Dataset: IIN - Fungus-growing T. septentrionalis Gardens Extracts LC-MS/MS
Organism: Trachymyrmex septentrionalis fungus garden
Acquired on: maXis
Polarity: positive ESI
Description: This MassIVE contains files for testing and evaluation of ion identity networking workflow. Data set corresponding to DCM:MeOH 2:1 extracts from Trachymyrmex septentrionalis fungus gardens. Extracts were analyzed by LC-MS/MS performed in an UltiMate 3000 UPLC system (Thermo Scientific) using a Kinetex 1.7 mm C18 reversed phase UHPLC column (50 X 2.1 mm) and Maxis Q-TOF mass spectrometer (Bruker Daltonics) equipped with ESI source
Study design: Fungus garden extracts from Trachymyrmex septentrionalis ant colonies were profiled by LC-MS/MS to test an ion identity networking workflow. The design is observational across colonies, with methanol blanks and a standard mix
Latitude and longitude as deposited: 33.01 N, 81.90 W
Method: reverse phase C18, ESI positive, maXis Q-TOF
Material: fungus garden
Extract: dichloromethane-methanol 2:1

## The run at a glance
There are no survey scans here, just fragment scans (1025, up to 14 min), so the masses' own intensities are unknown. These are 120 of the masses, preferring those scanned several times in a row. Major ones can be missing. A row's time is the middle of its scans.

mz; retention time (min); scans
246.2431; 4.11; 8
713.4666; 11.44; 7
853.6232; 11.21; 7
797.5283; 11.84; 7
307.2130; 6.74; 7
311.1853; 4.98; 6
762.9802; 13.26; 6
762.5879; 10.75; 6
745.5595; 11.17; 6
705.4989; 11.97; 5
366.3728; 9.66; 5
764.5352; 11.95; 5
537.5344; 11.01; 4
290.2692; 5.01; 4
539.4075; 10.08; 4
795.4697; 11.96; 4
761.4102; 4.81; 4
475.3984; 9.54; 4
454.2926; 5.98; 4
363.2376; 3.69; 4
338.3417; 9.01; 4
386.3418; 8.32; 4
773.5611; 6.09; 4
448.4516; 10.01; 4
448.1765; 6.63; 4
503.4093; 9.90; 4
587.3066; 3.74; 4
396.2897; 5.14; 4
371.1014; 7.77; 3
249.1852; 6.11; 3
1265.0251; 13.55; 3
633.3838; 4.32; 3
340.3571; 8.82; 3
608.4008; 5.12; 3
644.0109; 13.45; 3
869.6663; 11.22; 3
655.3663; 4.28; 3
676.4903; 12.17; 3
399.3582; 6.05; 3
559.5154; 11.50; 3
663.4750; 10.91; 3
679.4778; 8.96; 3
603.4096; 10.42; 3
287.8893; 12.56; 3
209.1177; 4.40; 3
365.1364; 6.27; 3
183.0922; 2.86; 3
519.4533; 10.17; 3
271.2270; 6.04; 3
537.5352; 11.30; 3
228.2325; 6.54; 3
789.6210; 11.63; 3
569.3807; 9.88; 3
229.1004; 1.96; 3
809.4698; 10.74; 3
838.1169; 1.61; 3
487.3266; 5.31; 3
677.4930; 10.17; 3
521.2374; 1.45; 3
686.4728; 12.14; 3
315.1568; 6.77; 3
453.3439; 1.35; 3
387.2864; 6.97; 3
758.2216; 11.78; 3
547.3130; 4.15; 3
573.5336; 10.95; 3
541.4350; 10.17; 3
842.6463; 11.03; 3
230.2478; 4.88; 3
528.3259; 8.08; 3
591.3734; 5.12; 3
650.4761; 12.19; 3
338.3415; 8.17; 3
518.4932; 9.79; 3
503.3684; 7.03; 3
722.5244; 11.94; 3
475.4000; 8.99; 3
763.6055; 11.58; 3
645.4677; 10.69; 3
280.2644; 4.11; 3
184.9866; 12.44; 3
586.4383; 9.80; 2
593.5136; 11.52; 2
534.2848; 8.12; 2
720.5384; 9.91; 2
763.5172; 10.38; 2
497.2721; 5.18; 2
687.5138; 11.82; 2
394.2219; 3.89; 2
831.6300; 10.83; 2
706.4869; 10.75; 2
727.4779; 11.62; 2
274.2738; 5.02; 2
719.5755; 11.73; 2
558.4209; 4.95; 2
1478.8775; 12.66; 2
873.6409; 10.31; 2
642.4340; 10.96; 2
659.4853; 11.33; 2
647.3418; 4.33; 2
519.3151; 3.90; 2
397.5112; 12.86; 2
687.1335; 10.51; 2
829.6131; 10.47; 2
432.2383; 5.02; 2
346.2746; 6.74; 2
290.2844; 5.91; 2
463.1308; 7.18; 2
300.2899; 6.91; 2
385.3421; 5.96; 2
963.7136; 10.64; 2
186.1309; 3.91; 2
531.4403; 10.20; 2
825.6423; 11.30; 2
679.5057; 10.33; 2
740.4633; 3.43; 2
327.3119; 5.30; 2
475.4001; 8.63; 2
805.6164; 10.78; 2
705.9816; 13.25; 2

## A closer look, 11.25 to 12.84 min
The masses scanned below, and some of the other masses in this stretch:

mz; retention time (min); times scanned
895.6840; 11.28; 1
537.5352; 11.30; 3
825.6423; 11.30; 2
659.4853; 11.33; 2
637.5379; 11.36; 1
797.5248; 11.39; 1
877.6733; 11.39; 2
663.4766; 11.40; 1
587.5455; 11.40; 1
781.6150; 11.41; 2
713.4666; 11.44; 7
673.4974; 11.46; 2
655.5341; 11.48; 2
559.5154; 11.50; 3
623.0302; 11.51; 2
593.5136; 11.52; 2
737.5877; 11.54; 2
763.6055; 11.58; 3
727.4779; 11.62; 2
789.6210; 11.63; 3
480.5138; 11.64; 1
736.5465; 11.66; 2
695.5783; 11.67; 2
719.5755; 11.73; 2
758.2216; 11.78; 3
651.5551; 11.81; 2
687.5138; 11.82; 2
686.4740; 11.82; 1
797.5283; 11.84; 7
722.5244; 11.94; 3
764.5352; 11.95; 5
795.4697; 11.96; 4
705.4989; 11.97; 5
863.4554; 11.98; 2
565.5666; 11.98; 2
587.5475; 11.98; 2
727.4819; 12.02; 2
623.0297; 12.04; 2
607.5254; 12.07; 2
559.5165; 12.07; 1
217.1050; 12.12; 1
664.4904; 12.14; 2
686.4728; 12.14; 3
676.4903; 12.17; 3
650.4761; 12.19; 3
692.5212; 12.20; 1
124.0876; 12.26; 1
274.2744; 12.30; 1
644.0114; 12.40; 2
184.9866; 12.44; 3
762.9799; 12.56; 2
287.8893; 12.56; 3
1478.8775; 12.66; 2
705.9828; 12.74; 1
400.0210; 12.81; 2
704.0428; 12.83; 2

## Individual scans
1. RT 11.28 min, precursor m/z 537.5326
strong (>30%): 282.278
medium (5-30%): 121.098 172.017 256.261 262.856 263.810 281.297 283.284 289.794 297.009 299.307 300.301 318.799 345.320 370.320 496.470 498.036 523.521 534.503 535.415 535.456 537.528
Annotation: Ranked ion formulas (unconfirmed): C34H69N2O2+ 0.12. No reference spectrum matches.

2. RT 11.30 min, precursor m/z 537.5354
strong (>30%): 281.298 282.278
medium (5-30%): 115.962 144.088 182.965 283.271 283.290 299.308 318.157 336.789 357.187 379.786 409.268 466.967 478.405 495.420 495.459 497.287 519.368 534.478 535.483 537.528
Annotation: Ion formula probably C34H69N2O2+.

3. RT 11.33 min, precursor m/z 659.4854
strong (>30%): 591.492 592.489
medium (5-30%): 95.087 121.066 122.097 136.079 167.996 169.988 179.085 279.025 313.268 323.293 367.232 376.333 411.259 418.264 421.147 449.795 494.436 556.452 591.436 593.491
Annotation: By mass alone: 122.097 C8H12N+, 121.066 C8H9O+. Formula: undetermined. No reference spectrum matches.

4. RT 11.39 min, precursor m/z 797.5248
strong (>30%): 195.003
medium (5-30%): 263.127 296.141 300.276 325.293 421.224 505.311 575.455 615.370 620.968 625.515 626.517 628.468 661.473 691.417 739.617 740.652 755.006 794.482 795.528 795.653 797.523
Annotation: Ion formula probably C42H79NaO10P+. Confidence 0.57. Likely class: Glycerophospholipids.
Peak assignments:
- 797.523 = C42H79NaO10P+ (precursor)
- 615.370 = C32H56O9P+

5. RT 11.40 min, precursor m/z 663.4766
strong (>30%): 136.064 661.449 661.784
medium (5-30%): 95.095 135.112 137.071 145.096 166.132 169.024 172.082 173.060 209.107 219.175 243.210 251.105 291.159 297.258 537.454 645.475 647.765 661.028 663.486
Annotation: By mass alone: 169.024 C6H5N2O4+, 145.096 C6H13N2O2+. Formula: undetermined. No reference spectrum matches.

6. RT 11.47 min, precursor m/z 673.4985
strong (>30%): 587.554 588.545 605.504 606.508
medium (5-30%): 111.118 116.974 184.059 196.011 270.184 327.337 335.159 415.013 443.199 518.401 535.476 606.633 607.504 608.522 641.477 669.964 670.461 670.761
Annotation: By mass alone: 111.118 C8H15+. Formula: undetermined. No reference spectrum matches.

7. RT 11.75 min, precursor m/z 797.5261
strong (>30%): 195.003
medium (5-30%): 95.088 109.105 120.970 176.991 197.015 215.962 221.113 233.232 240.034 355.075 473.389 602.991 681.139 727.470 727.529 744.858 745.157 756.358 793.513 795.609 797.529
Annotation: Ion formula probably C42H79NaO10P+.
Peak assignments:
- 797.529 = C42H79NaO10P+ (precursor)
- 221.113 = C11H18NaO3+
- 195.003 = C3H9NaO6P+

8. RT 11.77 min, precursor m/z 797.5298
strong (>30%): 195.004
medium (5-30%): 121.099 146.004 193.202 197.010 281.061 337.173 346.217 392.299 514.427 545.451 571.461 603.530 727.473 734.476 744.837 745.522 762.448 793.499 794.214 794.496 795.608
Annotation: Ion formula probably C42H79NaO10P+.

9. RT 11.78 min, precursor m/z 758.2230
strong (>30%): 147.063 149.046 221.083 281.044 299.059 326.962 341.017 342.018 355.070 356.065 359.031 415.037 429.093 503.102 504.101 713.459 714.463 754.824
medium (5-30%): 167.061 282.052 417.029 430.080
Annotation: Likely siloxane background ion. This scan alone may not settle the call. Confidence 0.93.

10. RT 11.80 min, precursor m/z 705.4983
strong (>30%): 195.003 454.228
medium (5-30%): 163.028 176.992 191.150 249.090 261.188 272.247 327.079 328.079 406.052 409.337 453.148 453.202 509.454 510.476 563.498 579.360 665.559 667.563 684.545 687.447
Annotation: Ion formula probably C45H70O4P+. This scan alone may not settle the call. Much of the strong signal is not assigned to this ion.

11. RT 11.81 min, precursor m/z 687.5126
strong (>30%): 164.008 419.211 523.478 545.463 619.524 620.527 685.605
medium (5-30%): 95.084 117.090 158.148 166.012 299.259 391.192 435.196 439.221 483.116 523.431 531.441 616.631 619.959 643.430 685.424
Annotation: Likely inorganic or metal-containing ion. This scan alone may not settle the call. Confidence 0.78.

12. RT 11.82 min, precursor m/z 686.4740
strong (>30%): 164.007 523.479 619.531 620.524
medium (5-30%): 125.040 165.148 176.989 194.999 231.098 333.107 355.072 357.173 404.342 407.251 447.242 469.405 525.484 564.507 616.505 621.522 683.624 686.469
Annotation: Ion formula probably C35H70NNaO8P+.

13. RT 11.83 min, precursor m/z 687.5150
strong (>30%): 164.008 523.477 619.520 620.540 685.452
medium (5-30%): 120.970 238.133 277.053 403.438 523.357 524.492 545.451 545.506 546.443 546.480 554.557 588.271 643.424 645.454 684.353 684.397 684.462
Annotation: Likely inorganic or metal-containing ion. This scan alone may not settle the call. Confidence 0.71.

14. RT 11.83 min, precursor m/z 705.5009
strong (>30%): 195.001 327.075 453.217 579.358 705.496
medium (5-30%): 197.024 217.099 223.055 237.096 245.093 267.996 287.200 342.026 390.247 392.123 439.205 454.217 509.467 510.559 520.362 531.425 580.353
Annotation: Ion formula probably C45H70O4P+. This scan alone may not settle the call. Confidence 0.62.
Peak assignments:
- 705.496 = C45H70O4P+ (precursor)
- 579.358 = C36H52O4P+
- 509.467 = C36H61O+
- 453.217 = C27H34O4P+
- 439.205 = C26H32O4P+
- 327.075 = C18H16O4P+
- 245.093 = C11H18O4P+
- 217.099 = C10H18O3P+

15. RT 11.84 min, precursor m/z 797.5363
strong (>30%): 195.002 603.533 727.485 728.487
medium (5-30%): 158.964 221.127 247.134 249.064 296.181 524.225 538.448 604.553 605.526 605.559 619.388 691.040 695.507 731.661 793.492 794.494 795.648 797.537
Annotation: Ion formula probably C42H79NaO10P+.
Peak assignments:
- 797.537 = C42H79NaO10P+ (precursor)
- 249.064 = C11H15NaO3P+
- 247.134 = C15H19O3+
- 195.002 = C3H9NaO6P+

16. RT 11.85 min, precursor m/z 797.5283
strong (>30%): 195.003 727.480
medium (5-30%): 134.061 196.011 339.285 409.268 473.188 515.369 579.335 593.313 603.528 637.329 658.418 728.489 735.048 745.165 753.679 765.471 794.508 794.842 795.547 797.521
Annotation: Ion formula probably C42H79NaO10P+.
Peak assignments:
- 797.521 = C42H79NaO10P+ (precursor)
- 473.188 = C20H35NaO9P+
- 339.285 = C19H40NaO3+
- 195.003 = C3H9NaO6P+

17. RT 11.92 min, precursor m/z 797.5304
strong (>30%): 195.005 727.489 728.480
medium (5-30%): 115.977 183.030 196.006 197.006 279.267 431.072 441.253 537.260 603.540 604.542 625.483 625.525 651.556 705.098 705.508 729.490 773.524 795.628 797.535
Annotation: Ion formula probably C42H79NaO10P+.
Peak assignments:
- 797.535 = C42H79NaO10P+ (precursor)
- 625.525 = C36H75NaO4P+
- 197.006 = C6H6NaO6+
- 183.030 = C8H7O5+

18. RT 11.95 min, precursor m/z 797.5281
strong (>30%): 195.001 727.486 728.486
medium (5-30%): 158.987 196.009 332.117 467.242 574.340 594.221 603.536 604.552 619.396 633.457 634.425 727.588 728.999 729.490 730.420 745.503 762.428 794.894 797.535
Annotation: Ion formula probably C42H79NaO10P+.
Peak assignments:
- 467.242 = C21H40O9P+

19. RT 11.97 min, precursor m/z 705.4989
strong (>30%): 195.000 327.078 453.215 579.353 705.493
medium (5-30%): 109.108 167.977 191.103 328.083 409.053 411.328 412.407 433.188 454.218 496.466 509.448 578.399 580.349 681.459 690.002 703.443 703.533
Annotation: Ion formula probably C45H70O4P+. This scan alone may not settle the call.

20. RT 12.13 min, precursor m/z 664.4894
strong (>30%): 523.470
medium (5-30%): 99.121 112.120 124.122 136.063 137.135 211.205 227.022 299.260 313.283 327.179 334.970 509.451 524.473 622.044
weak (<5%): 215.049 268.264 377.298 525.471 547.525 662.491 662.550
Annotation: phosphatidylethanolamine; PE 30:0; C35H70NO8P; [M+H]+.
Peak assignments:
- 523.470 = C33H63O4+
- 268.264 = C17H34NO+
- 211.205 = C14H27O+

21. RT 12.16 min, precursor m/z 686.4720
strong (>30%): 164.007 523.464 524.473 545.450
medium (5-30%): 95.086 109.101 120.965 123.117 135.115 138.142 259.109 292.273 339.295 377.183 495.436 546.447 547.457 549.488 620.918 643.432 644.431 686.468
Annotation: Elutes with scan 20, and the two masses fit one molecule, C35H70NO8P, as [M+H]+ there and [M+Na]+ here. So this ion is probably C35H70NNaO8P+.
Peak assignments:
- 686.468 = C35H70NNaO8P+ (precursor)
- 644.431 = C32H64NNaO8P+ (C3H6 lost)
- 643.432 = C33H65NaO8P+ (C2H5N lost)
- 545.450 = C33H62NaO4+
- 164.007 = C2H8NNaO4P+
- 123.117 = C9H15+
- 109.101 = C8H13+
- 95.086 = C7H11+

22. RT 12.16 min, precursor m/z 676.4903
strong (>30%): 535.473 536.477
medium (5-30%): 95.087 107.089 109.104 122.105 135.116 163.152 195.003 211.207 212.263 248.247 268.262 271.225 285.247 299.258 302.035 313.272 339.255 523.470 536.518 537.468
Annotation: phosphatidylethanolamine; PE 31:1; C36H70NO8P; [M+H]+. Sum composition; the individual chains are not resolved.
Peak assignments:
- 535.473 = C34H63O4+
- 523.470 = C33H63O4+
- 339.255 = C20H35O4+
- 313.272 = C19H37O3+
- 299.258 = C18H35O3+
- 271.225 = C16H31O3+
- 268.262 = C17H34NO+
- 211.207 = C14H27O+
- 135.116 = C10H15+
- 95.087 = C7H11+

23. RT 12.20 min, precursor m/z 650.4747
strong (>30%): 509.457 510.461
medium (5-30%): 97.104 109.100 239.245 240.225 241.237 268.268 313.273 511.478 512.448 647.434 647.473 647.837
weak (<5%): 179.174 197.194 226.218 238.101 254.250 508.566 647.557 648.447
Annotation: PE 29:0, C34H68NO8P, [M+H]+; phosphatidylethanolamine by its class-specific fragments. Sum composition; the individual chains are not resolved.
Peak assignments:
- 509.457 = C32H61O4+
- 313.273 = C19H37O3+
- 254.250 = C16H32NO+

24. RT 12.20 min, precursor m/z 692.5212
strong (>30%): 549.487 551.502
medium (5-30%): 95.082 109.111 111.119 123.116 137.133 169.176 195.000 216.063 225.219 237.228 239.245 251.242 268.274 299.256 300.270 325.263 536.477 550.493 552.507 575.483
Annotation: PE 32:0, C37H74NO8P, [M+H]+; phosphatidylethanolamine by its class-specific fragments. Only the total of carbons and double bonds is known.
Peak assignments:
- 551.502 = C35H67O4+
- 550.493 = C31H69NO4P+
- 549.487 = C35H65O4+
- 536.477 = C30H67NO4P+
- 300.270 = C21H34N+
- 299.256 = C18H35O3+
- 225.219 = C15H29O+
- 216.063 = C5H15NO6P+
- 137.133 = C10H17+
- 123.116 = C9H15+

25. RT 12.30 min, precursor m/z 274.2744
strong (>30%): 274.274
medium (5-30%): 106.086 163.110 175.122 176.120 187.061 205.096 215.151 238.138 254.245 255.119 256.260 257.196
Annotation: Ion C16H36NO2+, likely [M+H]+ of C16H35NO2; structure open.

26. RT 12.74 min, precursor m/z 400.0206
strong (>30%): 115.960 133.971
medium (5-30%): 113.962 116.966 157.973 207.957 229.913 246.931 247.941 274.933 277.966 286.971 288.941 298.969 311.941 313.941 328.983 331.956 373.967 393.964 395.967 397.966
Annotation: Formula: undetermined. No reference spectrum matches.

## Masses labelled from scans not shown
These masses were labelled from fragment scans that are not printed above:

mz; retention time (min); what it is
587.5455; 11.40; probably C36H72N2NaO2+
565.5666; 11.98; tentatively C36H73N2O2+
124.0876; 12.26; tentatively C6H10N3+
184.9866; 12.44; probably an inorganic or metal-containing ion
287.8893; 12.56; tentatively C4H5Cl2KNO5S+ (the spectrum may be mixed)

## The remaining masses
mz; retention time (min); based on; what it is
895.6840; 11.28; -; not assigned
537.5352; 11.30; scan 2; tentatively C34H69N2O2+
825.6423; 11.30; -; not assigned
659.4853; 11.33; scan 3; not assigned
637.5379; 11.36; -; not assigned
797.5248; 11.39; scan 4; tentatively C42H79NaO10P+
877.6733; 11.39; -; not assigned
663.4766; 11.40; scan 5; not assigned
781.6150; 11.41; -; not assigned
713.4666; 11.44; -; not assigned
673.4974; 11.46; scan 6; not assigned
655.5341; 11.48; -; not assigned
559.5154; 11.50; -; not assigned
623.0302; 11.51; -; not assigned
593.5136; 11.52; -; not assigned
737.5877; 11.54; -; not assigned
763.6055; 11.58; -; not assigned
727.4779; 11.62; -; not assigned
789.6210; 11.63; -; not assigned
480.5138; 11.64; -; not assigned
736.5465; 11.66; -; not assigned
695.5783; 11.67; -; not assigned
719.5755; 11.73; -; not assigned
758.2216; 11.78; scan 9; probably a siloxane background ion
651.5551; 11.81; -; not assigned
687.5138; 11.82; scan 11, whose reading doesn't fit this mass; not assigned
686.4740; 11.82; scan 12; tentatively C35H70NNaO8P+
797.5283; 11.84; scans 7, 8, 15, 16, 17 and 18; tentatively C42H79NaO10P+
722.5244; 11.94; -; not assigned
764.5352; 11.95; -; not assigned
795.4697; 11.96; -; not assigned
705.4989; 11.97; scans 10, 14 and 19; tentatively C45H70O4P+ (the spectrum may be mixed)
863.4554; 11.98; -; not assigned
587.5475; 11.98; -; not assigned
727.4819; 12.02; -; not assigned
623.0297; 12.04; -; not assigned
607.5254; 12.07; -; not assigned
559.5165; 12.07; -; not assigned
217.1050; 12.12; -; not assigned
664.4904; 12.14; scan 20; PE 30:0, C35H70NO8P [M+H]+
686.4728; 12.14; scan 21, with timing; probably [M+Na]+ of the molecule that gives 664.4904 (PE 30:0)
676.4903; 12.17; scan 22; PE 31:1, C36H70NO8P [M+H]+
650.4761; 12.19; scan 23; PE 29:0, C34H68NO8P [M+H]+
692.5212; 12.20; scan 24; PE 32:0, C37H74NO8P [M+H]+
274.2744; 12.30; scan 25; probably C16H35NO2 [M+H]+
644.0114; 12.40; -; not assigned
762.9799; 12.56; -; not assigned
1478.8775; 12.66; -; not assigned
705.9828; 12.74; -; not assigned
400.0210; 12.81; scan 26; not assigned
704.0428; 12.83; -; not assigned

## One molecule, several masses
- At 12.14 min, 2 masses probably come from one molecule, PE 30:0 (C35H70NO8P): 664.4904 [M+H]+ and 686.4728 [M+Na]+.